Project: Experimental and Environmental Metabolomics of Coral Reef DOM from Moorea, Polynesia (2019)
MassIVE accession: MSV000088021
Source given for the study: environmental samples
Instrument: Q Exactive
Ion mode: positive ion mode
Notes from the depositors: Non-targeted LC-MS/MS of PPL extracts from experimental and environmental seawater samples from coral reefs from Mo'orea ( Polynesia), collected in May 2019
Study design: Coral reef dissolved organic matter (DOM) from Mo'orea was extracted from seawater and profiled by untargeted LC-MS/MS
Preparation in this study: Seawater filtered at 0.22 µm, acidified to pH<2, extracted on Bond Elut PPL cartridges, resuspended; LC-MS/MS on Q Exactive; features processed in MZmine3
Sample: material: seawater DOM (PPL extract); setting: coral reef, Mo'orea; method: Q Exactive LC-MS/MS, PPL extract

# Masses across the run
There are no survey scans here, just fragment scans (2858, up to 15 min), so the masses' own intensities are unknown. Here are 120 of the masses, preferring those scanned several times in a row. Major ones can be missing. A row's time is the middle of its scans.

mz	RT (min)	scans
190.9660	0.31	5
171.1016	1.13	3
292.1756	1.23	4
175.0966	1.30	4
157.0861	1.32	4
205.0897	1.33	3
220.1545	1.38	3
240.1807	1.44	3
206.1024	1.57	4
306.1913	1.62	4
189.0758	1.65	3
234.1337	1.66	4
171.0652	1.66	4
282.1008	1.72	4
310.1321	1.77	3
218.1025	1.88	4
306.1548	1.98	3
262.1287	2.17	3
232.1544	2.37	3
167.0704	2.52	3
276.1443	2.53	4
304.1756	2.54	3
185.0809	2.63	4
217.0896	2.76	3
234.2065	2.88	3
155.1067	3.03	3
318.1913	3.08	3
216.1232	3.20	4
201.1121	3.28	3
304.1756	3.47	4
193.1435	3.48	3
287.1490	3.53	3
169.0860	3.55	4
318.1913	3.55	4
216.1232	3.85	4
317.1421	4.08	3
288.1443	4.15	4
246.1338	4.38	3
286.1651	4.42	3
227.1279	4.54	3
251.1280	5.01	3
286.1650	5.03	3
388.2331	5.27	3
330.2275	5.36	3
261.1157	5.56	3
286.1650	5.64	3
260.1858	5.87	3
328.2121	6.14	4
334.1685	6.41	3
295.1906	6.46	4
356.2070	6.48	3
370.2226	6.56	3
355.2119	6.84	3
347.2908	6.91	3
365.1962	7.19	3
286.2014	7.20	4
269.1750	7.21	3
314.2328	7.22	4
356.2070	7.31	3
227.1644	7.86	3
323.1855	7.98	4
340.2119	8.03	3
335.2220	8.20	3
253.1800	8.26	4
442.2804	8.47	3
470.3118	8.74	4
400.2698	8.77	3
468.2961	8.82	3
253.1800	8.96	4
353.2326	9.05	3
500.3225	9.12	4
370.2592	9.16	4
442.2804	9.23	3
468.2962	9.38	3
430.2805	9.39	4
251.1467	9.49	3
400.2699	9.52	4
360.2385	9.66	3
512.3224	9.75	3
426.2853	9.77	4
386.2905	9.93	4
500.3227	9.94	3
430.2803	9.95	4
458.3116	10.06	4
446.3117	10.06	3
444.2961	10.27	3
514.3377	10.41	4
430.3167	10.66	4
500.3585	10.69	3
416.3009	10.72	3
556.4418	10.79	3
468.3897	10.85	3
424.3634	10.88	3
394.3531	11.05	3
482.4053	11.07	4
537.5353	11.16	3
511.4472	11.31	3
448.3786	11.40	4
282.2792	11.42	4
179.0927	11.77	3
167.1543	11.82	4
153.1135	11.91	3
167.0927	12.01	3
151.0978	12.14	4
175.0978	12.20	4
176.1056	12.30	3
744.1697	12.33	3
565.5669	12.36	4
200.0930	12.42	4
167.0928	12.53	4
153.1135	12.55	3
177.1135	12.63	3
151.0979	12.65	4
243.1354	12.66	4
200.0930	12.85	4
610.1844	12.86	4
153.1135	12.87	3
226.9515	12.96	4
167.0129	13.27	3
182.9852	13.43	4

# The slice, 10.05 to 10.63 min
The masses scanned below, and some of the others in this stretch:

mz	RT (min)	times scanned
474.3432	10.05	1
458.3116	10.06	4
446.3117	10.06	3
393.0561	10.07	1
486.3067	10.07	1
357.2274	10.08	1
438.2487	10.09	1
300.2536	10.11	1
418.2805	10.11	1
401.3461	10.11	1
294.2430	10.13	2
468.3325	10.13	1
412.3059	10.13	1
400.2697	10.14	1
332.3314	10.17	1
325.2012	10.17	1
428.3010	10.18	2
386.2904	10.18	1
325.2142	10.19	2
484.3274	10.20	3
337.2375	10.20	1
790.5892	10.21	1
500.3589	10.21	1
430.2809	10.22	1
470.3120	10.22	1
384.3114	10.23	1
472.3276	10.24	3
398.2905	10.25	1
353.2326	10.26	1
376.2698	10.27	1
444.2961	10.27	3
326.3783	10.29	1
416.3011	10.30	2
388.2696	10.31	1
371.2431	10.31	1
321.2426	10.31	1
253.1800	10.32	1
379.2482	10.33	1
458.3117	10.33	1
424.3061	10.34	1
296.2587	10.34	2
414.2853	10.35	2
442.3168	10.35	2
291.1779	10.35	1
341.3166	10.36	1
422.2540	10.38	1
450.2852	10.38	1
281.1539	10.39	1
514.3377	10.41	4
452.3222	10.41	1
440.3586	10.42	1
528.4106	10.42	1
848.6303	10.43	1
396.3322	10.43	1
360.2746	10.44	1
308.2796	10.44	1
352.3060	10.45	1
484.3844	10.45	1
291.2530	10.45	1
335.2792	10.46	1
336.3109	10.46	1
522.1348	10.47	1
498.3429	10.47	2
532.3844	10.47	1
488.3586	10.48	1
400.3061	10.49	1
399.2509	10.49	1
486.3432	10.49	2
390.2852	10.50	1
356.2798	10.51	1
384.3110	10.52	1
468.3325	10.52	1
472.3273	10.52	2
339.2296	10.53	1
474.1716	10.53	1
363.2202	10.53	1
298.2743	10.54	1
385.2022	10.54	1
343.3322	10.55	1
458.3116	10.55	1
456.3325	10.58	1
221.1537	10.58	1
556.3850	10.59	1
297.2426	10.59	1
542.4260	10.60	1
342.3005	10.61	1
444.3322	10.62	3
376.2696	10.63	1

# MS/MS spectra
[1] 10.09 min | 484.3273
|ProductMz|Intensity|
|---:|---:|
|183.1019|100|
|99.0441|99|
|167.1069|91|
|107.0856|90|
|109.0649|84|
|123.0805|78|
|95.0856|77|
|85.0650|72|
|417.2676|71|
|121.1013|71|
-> Likely formula C26H42O7 ([M+NH4]+, ion C26H46NO7+).
Peak formulas, by exact mass: 85.0650 C5H9O+; 95.0856 C7H11+; 99.0441 C5H7O2+; 107.0856 C8H11+; 109.0649 C7H9O+; 167.1069 C10H15O2+; 183.1019 C10H15O3+

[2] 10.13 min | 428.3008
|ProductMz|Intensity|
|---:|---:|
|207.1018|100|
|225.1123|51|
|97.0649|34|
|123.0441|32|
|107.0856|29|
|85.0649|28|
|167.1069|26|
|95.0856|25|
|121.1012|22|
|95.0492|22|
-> Best ion formula, uncertain: C23H42NO6+.
Peak formulas, by exact mass: 85.0649 C5H9O+; 95.0492 C6H7O+; 95.0856 C7H11+; 97.0649 C6H9O+; 107.0856 C8H11+; 123.0441 C7H7O2+; 167.1069 C10H15O2+; 207.1018 C12H15O3+; 225.1123 C12H17O4+

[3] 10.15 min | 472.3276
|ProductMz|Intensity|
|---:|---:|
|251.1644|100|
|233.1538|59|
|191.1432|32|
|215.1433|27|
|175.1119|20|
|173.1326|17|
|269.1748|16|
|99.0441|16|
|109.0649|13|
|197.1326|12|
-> Likely formula C25H42O7 ([M+NH4]+, ion C25H46NO7+).
Peak formulas, by exact mass: 99.0441 C5H7O2+; 109.0649 C7H9O+; 173.1326 C13H17+; 175.1119 C12H15O+; 191.1432 C13H19O+; 197.1326 C15H17+; 215.1433 C15H19O+; 233.1538 C15H21O2+; 251.1644 C15H23O3+; 269.1748 C15H25O4+

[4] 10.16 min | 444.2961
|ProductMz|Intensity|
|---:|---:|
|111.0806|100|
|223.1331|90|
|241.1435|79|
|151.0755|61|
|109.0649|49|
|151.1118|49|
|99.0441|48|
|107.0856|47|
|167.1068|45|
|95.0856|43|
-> Likely formula C23H38O7 ([M+NH4]+, ion C23H42NO7+).
Peak formulas, by exact mass: 95.0856 C7H11+; 99.0441 C5H7O2+; 107.0856 C8H11+; 109.0649 C7H9O+; 111.0806 C7H11O+; 151.0755 C9H11O2+; 151.1118 C10H15O+; 167.1068 C10H15O2+; 223.1331 C13H19O3+; 241.1435 C13H21O4+

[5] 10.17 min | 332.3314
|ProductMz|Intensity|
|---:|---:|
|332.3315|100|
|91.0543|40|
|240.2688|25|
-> Benzyl-dimethyl-tetradecylammonium, CCCCCCCCCCCCCC[N+](C)(C)Cc1ccccc1 or a close isomer (C23H42N, [M]+). Class: Benzene and substituted derivatives.
Peak formulas, by exact mass: 91.0543 C7H7+; 240.2688 C16H34N+ (loss of C7H8); 332.3315 C23H42N+ precursor

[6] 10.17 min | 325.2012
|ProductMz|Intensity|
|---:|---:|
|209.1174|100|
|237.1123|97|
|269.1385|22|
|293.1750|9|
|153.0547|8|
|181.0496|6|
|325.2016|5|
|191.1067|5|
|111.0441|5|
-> Best ion formula, uncertain: C18H29O5+.
Peak formulas, by exact mass: 111.0441 C6H7O2+; 153.0547 C8H9O3+ (loss of C10H20O2); 181.0496 C9H9O4+ (loss of C9H20O); 191.1067 C12H15O2+ (loss of C6H14O3); 209.1174 C12H17O3+ (loss of C6H12O2); 237.1123 C13H17O4+ (loss of C5H12O); 269.1385 C14H21O5+ (loss of C4H8); 293.1750 C17H25O4+ (loss of CH4O); 325.2016 C18H29O5+ precursor

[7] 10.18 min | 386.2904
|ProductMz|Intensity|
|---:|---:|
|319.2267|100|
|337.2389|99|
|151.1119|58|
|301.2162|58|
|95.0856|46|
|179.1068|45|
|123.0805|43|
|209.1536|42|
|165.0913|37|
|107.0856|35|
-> Likely formula C21H36O5 ([M+NH4]+, ion C21H40NO5+).
Peak formulas, by exact mass: 95.0856 C7H11+; 107.0856 C8H11+; 151.1119 C10H15O+; 179.1068 C11H15O2+; 209.1536 C13H21O2+ (loss of C8H19NO3); 301.2162 C20H29O2+; 319.2267 C20H31O3+; 337.2389 C20H33O4+

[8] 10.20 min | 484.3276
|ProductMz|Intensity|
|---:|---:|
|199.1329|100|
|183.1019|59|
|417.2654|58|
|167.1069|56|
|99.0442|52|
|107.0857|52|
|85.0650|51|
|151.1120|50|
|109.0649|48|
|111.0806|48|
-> Likely formula C26H42O7 ([M+NH4]+, ion C26H46NO7+).
Peak formulas, by exact mass: 85.0650 C5H9O+; 99.0442 C5H7O2+; 107.0857 C8H11+; 109.0649 C7H9O+; 111.0806 C7H11O+; 151.1120 C10H15O+; 167.1069 C10H15O2+; 183.1019 C10H15O3+; 199.1329 C11H19O3+; 417.2654 C25H37O5+

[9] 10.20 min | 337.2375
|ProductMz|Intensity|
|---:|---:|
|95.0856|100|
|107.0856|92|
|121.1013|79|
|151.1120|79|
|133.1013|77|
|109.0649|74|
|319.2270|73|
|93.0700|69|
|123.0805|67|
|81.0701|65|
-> Composition C20H33O4+; not identified further.
Peak formulas, by exact mass: 81.0701 C6H9+; 93.0700 C7H9+; 95.0856 C7H11+; 107.0856 C8H11+; 109.0649 C7H9O+; 151.1120 C10H15O+ (loss of C10H18O3); 319.2270 C20H31O3+ (loss of H2O)

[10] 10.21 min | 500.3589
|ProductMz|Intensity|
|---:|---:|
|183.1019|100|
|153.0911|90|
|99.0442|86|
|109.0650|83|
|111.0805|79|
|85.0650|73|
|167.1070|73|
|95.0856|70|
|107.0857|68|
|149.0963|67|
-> Likely formula C27H46O7 ([M+NH4]+, ion C27H50NO7+).
Peak formulas, by exact mass: 85.0650 C5H9O+; 95.0856 C7H11+; 99.0442 C5H7O2+; 107.0857 C8H11+; 109.0650 C7H9O+; 111.0805 C7H11O+; 167.1070 C10H15O2+; 183.1019 C10H15O3+

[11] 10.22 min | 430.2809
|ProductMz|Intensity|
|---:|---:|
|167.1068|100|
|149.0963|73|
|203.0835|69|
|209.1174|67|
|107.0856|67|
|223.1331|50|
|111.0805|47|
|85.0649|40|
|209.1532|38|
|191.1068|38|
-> Best ion formula, uncertain: C22H40NO7+.
Peak formulas, by exact mass: 85.0649 C5H9O+; 107.0856 C8H11+; 111.0805 C7H11O+; 167.1068 C10H15O2+; 191.1068 C12H15O2+; 209.1174 C12H17O3+; 209.1532 C13H21O2+; 223.1331 C13H19O3+

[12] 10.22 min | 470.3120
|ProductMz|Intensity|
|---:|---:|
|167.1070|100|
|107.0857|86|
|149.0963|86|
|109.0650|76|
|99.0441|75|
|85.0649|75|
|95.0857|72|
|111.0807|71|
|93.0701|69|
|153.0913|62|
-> Likely formula C25H40O7 ([M+NH4]+, ion C25H44NO7+).
Peak formulas, by exact mass: 85.0649 C5H9O+; 93.0701 C7H9+; 95.0857 C7H11+; 99.0441 C5H7O2+; 107.0857 C8H11+; 109.0650 C7H9O+; 111.0807 C7H11O+; 167.1070 C10H15O2+

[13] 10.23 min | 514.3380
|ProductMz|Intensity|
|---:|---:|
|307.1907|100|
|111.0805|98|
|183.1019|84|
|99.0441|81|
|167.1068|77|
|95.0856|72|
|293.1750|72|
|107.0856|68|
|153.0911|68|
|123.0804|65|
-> Likely formula C27H44O8 ([M+NH4]+, ion C27H48NO8+).
Peak formulas, by exact mass: 95.0856 C7H11+; 99.0441 C5H7O2+; 107.0856 C8H11+; 111.0805 C7H11O+; 167.1068 C10H15O2+; 183.1019 C10H15O3+; 293.1750 C17H25O4+; 307.1907 C18H27O4+

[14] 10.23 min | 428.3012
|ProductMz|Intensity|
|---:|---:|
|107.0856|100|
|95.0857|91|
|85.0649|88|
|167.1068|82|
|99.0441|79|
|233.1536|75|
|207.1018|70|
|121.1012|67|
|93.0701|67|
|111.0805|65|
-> Composition C23H42NO6+; not identified further.
Peak formulas, by exact mass: 85.0649 C5H9O+; 93.0701 C7H9+; 95.0857 C7H11+; 99.0441 C5H7O2+; 107.0856 C8H11+; 111.0805 C7H11O+; 167.1068 C10H15O2+; 207.1018 C12H15O3+; 233.1536 C15H21O2+

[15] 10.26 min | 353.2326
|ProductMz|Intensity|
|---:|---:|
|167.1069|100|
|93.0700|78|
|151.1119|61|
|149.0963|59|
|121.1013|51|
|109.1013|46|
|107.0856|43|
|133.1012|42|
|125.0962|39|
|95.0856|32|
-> Likely formula C20H32O5 ([M+H]+, ion C20H33O5+).
Peak formulas, by exact mass: 93.0700 C7H9+; 95.0856 C7H11+; 107.0856 C8H11+; 109.1013 C8H13+; 125.0962 C8H13O+; 151.1119 C10H15O+; 167.1069 C10H15O2+ (loss of C10H18O3)

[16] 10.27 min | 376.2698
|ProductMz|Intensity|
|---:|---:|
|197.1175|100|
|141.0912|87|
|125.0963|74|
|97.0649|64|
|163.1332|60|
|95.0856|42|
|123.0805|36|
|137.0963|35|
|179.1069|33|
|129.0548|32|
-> Likely formula C19H34O6 ([M+NH4]+, ion C19H38NO6+).
Peak formulas, by exact mass: 95.0856 C7H11+; 97.0649 C6H9O+; 125.0963 C8H13O+; 129.0548 C6H9O3+; 137.0963 C9H13O+; 141.0912 C8H13O2+; 163.1332 C8H19O3+; 179.1069 C11H15O2+; 197.1175 C11H17O3+

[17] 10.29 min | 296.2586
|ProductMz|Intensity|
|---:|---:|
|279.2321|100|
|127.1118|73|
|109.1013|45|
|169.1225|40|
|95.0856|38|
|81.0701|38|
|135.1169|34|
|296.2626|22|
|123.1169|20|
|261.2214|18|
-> Composition C18H34NO2+; not identified further.
Peak formulas, by exact mass: 81.0701 C6H9+; 95.0856 C7H11+; 109.1013 C8H13+ (loss of C10H21NO2); 123.1169 C9H15+ (loss of C9H19NO2); 127.1118 C8H15O+ (loss of C10H19NO); 135.1169 C10H15+ (loss of C8H19NO2); 169.1225 C10H17O2+ (loss of C8H17N); 261.2214 C18H29O+ (loss of H2O + NH3); 279.2321 C18H31O2+ (loss of NH3)

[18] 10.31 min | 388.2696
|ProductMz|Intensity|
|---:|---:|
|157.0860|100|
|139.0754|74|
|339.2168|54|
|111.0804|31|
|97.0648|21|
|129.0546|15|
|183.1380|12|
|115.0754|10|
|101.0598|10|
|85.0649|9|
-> Likely formula C20H34O6 ([M+NH4]+, ion C20H38NO6+).
Peak formulas, by exact mass: 85.0649 C5H9O+; 97.0648 C6H9O+; 101.0598 C5H9O2+; 111.0804 C7H11O+; 115.0754 C6H11O2+; 129.0546 C6H9O3+; 157.0860 C8H13O3+; 183.1380 C11H19O2+; 339.2168 C19H31O5+

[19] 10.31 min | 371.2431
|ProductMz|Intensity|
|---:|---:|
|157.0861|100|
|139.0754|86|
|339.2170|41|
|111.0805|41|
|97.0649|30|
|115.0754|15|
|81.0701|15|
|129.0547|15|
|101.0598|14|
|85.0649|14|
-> Appears at about the same time as scan 18, and the two masses fit one molecule, C20H34O6, as [M+NH4]+ there and [M+H]+ here. The ion is then C20H35O6+.
Peak formulas, by exact mass: 81.0701 C6H9+; 85.0649 C5H9O+; 97.0649 C6H9O+; 101.0598 C5H9O2+; 111.0805 C7H11O+; 115.0754 C6H11O2+; 129.0547 C6H9O3+; 157.0861 C8H13O3+; 339.2170 C19H31O5+ (loss of CH4O)

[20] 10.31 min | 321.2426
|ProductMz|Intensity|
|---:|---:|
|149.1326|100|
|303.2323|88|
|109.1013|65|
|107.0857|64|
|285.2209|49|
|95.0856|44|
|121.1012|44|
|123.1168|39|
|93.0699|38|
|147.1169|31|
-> Likely formula C20H32O3 ([M+H]+, ion C20H33O3+). Class: Prenol lipids.
Peak formulas, by exact mass: 93.0699 C7H9+; 95.0856 C7H11+; 107.0857 C8H11+; 109.1013 C8H13+; 123.1168 C9H15+ (loss of C11H18O3); 147.1169 C11H15+ (loss of C9H18O3); 149.1326 C11H17+ (loss of C9H16O3); 285.2209 C20H29O+ (loss of 2 H2O); 303.2323 C20H31O2+ (loss of H2O)

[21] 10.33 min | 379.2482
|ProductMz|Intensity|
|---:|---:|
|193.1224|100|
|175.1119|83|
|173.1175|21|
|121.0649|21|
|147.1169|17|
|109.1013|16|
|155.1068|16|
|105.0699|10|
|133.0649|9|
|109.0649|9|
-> Composition C22H35O5+; not identified further.
Peak formulas, by exact mass: 105.0699 C8H9+; 109.0649 C7H9O+; 109.1013 C8H13+; 121.0649 C8H9O+; 133.0649 C9H9O+; 147.1169 C11H15+; 155.1068 C9H15O2+; 173.1175 C9H17O3+; 175.1119 C12H15O+; 193.1224 C12H17O2+ (loss of C10H18O3)

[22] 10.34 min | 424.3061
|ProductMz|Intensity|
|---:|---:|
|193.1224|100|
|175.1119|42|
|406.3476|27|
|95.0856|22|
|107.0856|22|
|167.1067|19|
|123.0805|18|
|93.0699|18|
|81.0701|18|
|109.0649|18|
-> Best ion formula, uncertain: C24H42NO5+.
Peak formulas, by exact mass: 81.0701 C6H9+; 93.0699 C7H9+; 95.0856 C7H11+; 107.0856 C8H11+; 109.0649 C7H9O+; 167.1067 C10H15O2+; 175.1119 C12H15O+; 193.1224 C12H17O2+
Chance of each structure for C24H38O5 [M+NH4]+: 0.13 6,7-Diacetoxy-8,14-labdadiene-13-ol, C=CC(C)(O)CCC1=C(C)C(OC(C)=O)C(OC(C)=O)C2C(C)(C)CCCC12C; 0.87 other

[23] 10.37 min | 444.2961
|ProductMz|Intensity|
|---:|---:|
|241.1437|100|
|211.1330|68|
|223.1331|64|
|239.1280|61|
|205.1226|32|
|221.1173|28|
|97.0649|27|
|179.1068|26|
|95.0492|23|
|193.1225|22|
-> Likely formula C23H38O7 ([M+NH4]+, ion C23H42NO7+).
Peak formulas, by exact mass: 95.0492 C6H7O+; 97.0649 C6H9O+; 179.1068 C11H15O2+; 193.1225 C12H17O2+; 205.1226 C13H17O2+; 211.1330 C12H19O3+; 221.1173 C13H17O3+; 223.1331 C13H19O3+; 239.1280 C13H19O4+; 241.1437 C13H21O4+

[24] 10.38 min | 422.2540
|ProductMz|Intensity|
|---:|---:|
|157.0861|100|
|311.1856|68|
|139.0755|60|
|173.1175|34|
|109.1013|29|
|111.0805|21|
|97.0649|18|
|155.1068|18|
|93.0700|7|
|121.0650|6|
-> Composition C23H36NO6+; not identified further.
Peak formulas, by exact mass: 93.0700 C7H9+; 97.0649 C6H9O+; 109.1013 C8H13+; 111.0805 C7H11O+; 121.0650 C8H9O+; 155.1068 C9H15O2+; 157.0861 C8H13O3+; 173.1175 C9H17O3+; 311.1856 C17H27O5+ (loss of C6H9NO)

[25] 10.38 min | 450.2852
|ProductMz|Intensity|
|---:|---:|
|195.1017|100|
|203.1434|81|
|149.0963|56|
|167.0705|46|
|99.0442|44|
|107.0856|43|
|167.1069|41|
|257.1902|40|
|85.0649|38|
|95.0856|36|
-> Composition C25H40NO6+; not identified further.
Peak formulas, by exact mass: 85.0649 C5H9O+; 95.0856 C7H11+; 99.0442 C5H7O2+; 107.0856 C8H11+; 167.0705 C9H11O3+; 167.1069 C10H15O2+; 195.1017 C11H15O3+; 203.1434 C14H19O+; 257.1902 C18H25O+ (loss of C7H15NO5)

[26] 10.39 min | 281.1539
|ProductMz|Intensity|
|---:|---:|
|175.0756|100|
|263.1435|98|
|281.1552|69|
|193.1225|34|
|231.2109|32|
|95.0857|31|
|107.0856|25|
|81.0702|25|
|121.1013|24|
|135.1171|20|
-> Composition C19H21O2+; not identified further.
Peak formulas, by exact mass: 81.0702 C6H9+; 95.0857 C7H11+ (loss of C12H10O2); 107.0856 C8H11+ (loss of C11H10O2); 135.1171 C10H15+ (loss of C9H6O2); 175.0756 C11H11O2+ (loss of C8H10); 193.1225 C12H17O2+ (loss of C7H4); 263.1435 C19H19O+ (loss of H2O); 281.1552 C19H21O2+ precursor

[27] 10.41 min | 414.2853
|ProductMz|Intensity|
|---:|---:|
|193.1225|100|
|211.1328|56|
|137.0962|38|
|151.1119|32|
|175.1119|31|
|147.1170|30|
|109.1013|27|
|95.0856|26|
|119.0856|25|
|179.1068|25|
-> Composition C22H40NO6+; not identified further.
Peak formulas, by exact mass: 95.0856 C7H11+; 109.1013 C8H13+; 119.0856 C9H11+; 137.0962 C9H13O+; 147.1170 C11H15+; 151.1119 C10H15O+; 175.1119 C12H15O+; 179.1068 C11H15O2+; 193.1225 C12H17O2+; 211.1328 C12H19O3+

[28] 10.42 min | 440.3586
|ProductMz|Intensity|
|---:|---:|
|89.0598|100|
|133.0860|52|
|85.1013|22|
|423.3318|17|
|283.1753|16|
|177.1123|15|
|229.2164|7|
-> Likely formula C22H46O7 ([M+NH4]+, ion C22H50NO7+). Class: Organooxygen compounds.
Peak formulas, by exact mass: 85.1013 C6H13+; 89.0598 C4H9O2+; 177.1123 C8H17O4+; 229.2164 C14H29O2+; 283.1753 C12H27O7+ (loss of C10H23N); 423.3318 C22H47O7+ (loss of NH3)
Chance of each structure for C22H46O7 [M+NH4]+: 0.45 CCCCCCCCCCOCCOCCOCCOCCOCCOCCO; 0.06 CC(C)CCCCCCCOCCOCCOCCOCCOCCOCCO; 0.49 other

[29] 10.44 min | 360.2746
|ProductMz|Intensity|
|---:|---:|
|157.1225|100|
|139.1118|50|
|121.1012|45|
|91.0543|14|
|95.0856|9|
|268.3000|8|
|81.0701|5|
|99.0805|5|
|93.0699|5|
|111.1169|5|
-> Composition C19H38NO5+; not identified further.
Peak formulas, by exact mass: 81.0701 C6H9+; 91.0543 C7H7+; 93.0699 C7H9+; 95.0856 C7H11+; 99.0805 C6H11O+; 111.1169 C8H15+; 139.1118 C9H15O+; 157.1225 C9H17O2+

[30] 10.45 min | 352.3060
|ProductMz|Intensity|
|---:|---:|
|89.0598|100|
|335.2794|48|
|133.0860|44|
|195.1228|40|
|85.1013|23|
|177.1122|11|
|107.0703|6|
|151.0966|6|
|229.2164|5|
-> Likely formula C18H38O5 ([M+NH4]+, ion C18H42NO5+). Class: Organooxygen compounds.
Peak formulas, by exact mass: 85.1013 C6H13+; 107.0703 C4H11O3+; 151.0966 C6H15O4+; 195.1228 C8H19O5+ (loss of C10H23N); 335.2794 C18H39O5+ (loss of NH3)
Chance of each structure for C18H38O5 [M+NH4]+: 0.37 2-[2-[2-(2-decoxyethoxy)ethoxy]ethoxy]ethanol, CCCCCCCCCCOCCOCCOCCOCCO; 0.05 2-[2-[2-[2-(8-methylnonoxy)ethoxy]ethoxy]ethoxy]ethanol, CC(C)CCCCCCCOCCOCCOCCOCCO; 0.58 other

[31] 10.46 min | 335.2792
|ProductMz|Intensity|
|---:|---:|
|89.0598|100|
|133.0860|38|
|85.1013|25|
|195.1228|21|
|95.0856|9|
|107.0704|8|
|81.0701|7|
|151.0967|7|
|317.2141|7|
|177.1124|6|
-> Elutes with scan 30, and the two masses fit one molecule, C18H38O5, as [M+NH4]+ there and [M+H]+ here. That would make the ion C18H39O5+.
Peak formulas, by exact mass: 81.0701 C6H9+; 85.1013 C6H13+; 95.0856 C7H11+; 107.0704 C4H11O3+; 151.0967 C6H15O4+ (loss of C12H24O); 195.1228 C8H19O5+ (loss of C10H20)

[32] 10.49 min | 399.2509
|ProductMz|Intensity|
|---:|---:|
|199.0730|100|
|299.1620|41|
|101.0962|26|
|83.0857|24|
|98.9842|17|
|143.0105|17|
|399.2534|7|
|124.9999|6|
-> Neutral formula C18H39O7P ([M+H]+); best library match Tri(butoxyethyl)phosphate, SMILES CCCCOCCOP(=O)(OCCOCCCC)OCCOCCCC. Class: Organic phosphoric acids and derivatives.
Peak formulas, by exact mass: 83.0857 C6H11+; 98.9842 H4O4P+; 101.0962 C6H13O+ (*CCOCCCC); 124.9999 C2H6O4P+; 143.0105 C2H8O5P+; 199.0730 C6H16O5P+; 299.1620 C12H28O6P+ (*OP(=O)(OCCOCCCC)OCCOCCCC); 399.2534 C18H40O7P+ precursor

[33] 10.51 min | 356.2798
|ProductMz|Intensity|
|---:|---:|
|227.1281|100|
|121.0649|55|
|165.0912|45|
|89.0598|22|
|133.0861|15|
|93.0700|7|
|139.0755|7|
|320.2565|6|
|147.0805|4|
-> Composition C20H38NO4+; not identified further. Class: Benzene and substituted derivatives.
Peak formulas, by exact mass: 93.0700 C7H9+; 121.0649 C8H9O+; 147.0805 C10H11O+; 227.1281 C12H19O4+ (loss of C8H19N)

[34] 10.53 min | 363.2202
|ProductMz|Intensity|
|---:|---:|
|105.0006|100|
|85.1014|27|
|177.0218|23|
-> Likely formula C18H34O5S ([M+H]+, ion C18H35O5S+). Class: Carboxylic acids and derivatives.
Peak formulas, by exact mass: 85.1014 C6H13+; 105.0006 C3H5O2S+; 177.0218 C6H9O4S+ (loss of C12H26O)
Chance of each structure for C18H34O5S [M+H]+: 0.12 CCCCCCCCCCCCOC(=O)CCS(=O)CCC(=O)O (in silico); 0.88 other

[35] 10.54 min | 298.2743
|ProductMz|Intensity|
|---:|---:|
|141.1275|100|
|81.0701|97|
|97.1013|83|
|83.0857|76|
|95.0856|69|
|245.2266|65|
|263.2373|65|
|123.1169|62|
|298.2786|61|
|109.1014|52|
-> Composition C18H36NO2+; not identified further. Class: Fatty Acyls.
Peak formulas, by exact mass: 81.0701 C6H9+; 83.0857 C6H11+; 95.0856 C7H11+; 97.1013 C7H13+; 109.1014 C8H13+ (loss of C10H23NO2); 123.1169 C9H15+ (loss of C9H21NO2); 141.1275 C9H17O+ (loss of C9H19NO); 245.2266 C18H29+ (loss of 2 H2O + NH3); 263.2373 C18H31O+ (loss of H2O + NH3)

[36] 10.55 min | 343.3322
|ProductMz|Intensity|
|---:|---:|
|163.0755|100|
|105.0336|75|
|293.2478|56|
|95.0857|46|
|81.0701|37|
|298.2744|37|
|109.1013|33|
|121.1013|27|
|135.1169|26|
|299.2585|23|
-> Mass differences fit C2H7N to 298.2744. By mass alone: 135.1169 C10H15+, 109.1013 C8H13+, 95.0857 C7H11+, 81.0701 C6H9+.

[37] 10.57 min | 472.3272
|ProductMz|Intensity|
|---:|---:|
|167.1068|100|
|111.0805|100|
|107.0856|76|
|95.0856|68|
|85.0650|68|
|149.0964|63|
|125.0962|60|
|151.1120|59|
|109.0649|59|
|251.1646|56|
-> Best ion formula, uncertain: C25H46NO7+.
Peak formulas, by exact mass: 85.0650 C5H9O+; 95.0856 C7H11+; 107.0856 C8H11+; 109.0649 C7H9O+; 111.0805 C7H11O+; 125.0962 C8H13O+; 151.1120 C10H15O+; 167.1068 C10H15O2+; 251.1646 C15H23O3+

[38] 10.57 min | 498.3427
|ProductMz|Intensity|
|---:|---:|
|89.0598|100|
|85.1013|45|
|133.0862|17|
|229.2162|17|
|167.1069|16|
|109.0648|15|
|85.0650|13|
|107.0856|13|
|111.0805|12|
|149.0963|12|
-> Likely formula C27H44O7 ([M+NH4]+, ion C27H48NO7+).
Peak formulas, by exact mass: 85.0650 C5H9O+; 85.1013 C6H13+; 107.0856 C8H11+; 109.0648 C7H9O+; 111.0805 C7H11O+; 167.1069 C10H15O2+; 229.2162 C14H29O2+

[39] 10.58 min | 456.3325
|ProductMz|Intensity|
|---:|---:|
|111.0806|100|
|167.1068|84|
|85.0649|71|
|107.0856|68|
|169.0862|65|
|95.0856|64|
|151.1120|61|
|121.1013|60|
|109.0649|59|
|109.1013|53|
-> Best ion formula, uncertain: C25H46NO6+.
Peak formulas, by exact mass: 85.0649 C5H9O+; 95.0856 C7H11+; 107.0856 C8H11+; 109.0649 C7H9O+; 109.1013 C8H13+; 111.0806 C7H11O+; 151.1120 C10H15O+; 167.1068 C10H15O2+; 169.0862 C9H13O3+

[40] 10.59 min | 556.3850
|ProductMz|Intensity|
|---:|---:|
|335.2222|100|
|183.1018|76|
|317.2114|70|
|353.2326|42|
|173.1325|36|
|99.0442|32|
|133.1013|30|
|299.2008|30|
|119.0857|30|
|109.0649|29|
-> Likely formula C30H50O8 ([M+NH4]+, ion C30H54NO8+).
Peak formulas, by exact mass: 99.0442 C5H7O2+; 109.0649 C7H9O+; 119.0857 C9H11+; 173.1325 C13H17+; 183.1018 C10H15O3+; 299.2008 C20H27O2+; 335.2222 C20H31O4+; 353.2326 C20H33O5+

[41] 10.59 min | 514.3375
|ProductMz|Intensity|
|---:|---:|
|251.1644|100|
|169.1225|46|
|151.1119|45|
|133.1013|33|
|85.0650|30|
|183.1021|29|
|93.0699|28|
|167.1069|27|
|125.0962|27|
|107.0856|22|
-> Likely formula C27H44O8 ([M+NH4]+, ion C27H48NO8+).
Peak formulas, by exact mass: 85.0650 C5H9O+; 93.0699 C7H9+; 107.0856 C8H11+; 125.0962 C8H13O+; 151.1119 C10H15O+; 167.1069 C10H15O2+; 169.1225 C10H17O2+; 183.1021 C10H15O3+; 251.1644 C15H23O3+

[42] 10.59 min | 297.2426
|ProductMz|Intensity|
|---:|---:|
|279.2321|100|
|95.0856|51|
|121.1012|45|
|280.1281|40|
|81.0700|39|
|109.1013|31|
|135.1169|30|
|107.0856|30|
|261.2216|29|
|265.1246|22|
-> Composition C18H33O3+; not identified further.
Peak formulas, by exact mass: 81.0700 C6H9+; 95.0856 C7H11+; 107.0856 C8H11+ (loss of C10H22O3); 109.1013 C8H13+ (loss of C10H20O3); 135.1169 C10H15+ (loss of C8H18O3); 261.2216 C18H29O+ (loss of 2 H2O); 279.2321 C18H31O2+ (loss of H2O)

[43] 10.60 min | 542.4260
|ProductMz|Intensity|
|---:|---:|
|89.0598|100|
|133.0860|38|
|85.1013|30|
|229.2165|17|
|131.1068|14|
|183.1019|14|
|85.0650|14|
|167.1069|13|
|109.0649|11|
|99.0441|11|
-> Likely formula C27H56O9 ([M+NH4]+, ion C27H60NO9+). Class: Organooxygen compounds.
Peak formulas, by exact mass: 85.0650 C5H9O+; 85.1013 C6H13+; 89.0598 C4H9O2+; 99.0441 C5H7O2+; 109.0649 C7H9O+; 131.1068 C7H15O2+; 167.1069 C10H15O2+; 183.1019 C10H15O3+; 229.2165 C14H29O2+

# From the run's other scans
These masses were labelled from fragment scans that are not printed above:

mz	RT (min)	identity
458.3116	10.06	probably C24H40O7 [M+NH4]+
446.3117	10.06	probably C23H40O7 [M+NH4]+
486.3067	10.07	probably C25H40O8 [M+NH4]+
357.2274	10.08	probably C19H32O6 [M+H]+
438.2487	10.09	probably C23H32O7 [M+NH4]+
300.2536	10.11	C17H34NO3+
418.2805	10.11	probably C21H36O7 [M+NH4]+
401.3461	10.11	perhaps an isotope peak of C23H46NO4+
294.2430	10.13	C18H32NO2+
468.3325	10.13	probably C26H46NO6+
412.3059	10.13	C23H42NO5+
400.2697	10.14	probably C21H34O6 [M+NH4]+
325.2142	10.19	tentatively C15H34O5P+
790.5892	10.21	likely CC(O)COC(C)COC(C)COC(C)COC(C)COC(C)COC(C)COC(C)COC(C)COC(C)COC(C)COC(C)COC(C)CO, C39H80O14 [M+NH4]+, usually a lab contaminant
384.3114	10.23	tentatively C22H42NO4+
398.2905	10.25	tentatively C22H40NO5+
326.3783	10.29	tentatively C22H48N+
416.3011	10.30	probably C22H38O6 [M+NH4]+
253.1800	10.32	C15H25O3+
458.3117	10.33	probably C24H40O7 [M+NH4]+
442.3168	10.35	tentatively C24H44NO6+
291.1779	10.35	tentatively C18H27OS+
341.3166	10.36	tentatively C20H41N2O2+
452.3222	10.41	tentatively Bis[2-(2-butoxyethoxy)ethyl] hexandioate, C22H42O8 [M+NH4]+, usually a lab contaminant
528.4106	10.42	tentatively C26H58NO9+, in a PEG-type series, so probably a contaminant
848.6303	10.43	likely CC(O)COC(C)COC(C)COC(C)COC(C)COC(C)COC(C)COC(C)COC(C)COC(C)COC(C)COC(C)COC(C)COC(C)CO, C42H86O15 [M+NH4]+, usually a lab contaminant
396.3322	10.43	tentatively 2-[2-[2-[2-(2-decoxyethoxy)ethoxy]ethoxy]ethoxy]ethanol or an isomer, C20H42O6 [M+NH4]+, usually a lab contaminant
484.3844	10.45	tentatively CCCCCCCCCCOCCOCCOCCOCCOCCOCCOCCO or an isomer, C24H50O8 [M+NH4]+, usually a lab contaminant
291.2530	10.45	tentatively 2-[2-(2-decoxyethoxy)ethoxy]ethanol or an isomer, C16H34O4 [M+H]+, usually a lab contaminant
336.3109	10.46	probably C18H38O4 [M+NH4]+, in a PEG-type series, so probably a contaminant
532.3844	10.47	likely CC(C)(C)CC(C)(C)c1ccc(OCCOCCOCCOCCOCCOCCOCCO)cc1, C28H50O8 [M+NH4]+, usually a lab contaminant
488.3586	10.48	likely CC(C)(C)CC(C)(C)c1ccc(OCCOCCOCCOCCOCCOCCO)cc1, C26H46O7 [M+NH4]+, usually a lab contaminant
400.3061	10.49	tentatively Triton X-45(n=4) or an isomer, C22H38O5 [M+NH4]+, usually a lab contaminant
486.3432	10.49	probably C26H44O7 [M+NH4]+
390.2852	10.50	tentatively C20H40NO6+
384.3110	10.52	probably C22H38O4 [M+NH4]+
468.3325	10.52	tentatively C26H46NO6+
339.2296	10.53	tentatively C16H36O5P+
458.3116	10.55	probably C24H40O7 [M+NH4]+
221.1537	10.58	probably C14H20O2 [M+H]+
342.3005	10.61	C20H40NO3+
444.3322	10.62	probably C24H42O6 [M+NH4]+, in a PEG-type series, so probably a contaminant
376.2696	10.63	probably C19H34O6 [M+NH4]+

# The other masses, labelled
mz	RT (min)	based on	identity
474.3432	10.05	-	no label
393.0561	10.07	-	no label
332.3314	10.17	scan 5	Benzyl-dimethyl-tetradecylammonium or an isomer, C23H42N [M]+, usually a lab contaminant
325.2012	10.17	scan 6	tentatively C18H29O5+
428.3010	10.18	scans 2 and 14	tentatively C23H42NO6+
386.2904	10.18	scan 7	probably C21H36O5 [M+NH4]+
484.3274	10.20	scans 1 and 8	probably C26H42O7 [M+NH4]+
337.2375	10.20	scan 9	C20H33O4+
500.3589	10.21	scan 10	probably C27H46O7 [M+NH4]+
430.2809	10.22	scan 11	tentatively C22H40NO7+
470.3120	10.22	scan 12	probably C25H40O7 [M+NH4]+
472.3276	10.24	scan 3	probably C25H42O7 [M+NH4]+
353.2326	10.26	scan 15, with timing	probably [M+H-H2O]+ of the molecule that gives 371.2431 (C20H34O6)
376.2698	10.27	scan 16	probably C19H34O6 [M+NH4]+
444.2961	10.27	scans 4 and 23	probably C23H38O7 [M+NH4]+
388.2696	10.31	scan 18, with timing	probably [M+NH4]+ of the molecule that gives 371.2431 (C20H34O6)
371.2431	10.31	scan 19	probably C20H34O6 [M+H]+
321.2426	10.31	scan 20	probably C20H32O3 [M+H]+
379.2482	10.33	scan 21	C22H35O5+
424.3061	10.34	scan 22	tentatively C24H42NO5+
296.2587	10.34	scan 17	C18H34NO2+
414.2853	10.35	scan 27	C22H40NO6+
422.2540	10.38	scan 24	C23H36NO6+
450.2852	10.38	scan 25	C25H40NO6+
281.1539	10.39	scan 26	C19H21O2+
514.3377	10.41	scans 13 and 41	probably C27H44O8 [M+NH4]+
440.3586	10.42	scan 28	probably C22H46O7 [M+NH4]+, in a PEG-type series, so probably a contaminant
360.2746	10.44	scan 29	C19H38NO5+
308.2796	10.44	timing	probably [M+NH4]+ of the molecule that gives 291.2530 (tentatively 2-[2-(2-decoxyethoxy)ethoxy]ethanol or an isomer), usually a lab contaminant
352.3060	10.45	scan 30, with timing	probably [M+NH4]+ of the molecule that gives 335.2792 (C18H38O5)
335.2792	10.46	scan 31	probably C18H38O5 [M+H]+
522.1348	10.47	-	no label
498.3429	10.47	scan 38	probably C27H44O7 [M+NH4]+
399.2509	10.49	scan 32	putatively Tri(butoxyethyl)phosphate, C18H39O7P [M+H]+, usually a lab contaminant
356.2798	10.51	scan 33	C20H38NO4+, in a PEG-type series, so probably a contaminant
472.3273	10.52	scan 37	tentatively C25H46NO7+
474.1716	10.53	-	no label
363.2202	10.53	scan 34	probably C18H34O5S [M+H]+
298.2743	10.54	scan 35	C18H36NO2+
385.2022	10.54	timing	probably [M+Na]+ of the molecule that gives 363.2202 (C18H34O5S)
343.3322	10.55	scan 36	no label
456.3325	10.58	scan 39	tentatively C25H46NO6+
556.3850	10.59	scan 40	probably C30H50O8 [M+NH4]+
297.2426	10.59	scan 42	C18H33O3+
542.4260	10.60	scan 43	probably C27H56O9 [M+NH4]+, in a PEG-type series, so probably a contaminant

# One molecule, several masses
- At 10.31 min, 3 masses probably come from one molecule, C20H34O6: 371.2431 [M+H]+, 388.2696 [M+NH4]+ and 353.2326 [M+H-H2O]+.
- At 10.45 min, 2 masses probably come from one molecule, tentatively 2-[2-(2-decoxyethoxy)ethoxy]ethanol or an isomer (C16H34O4), usually a lab contaminant: 291.2530 [M+H]+ and 308.2796 [M+NH4]+.
- At 10.46 min, 2 masses probably come from one molecule, C18H38O5: 335.2792 [M+H]+ and 352.3060 [M+NH4]+.
- At 10.53 min, 2 masses probably come from one molecule, C18H34O5S: 363.2202 [M+H]+ and 385.2022 [M+Na]+.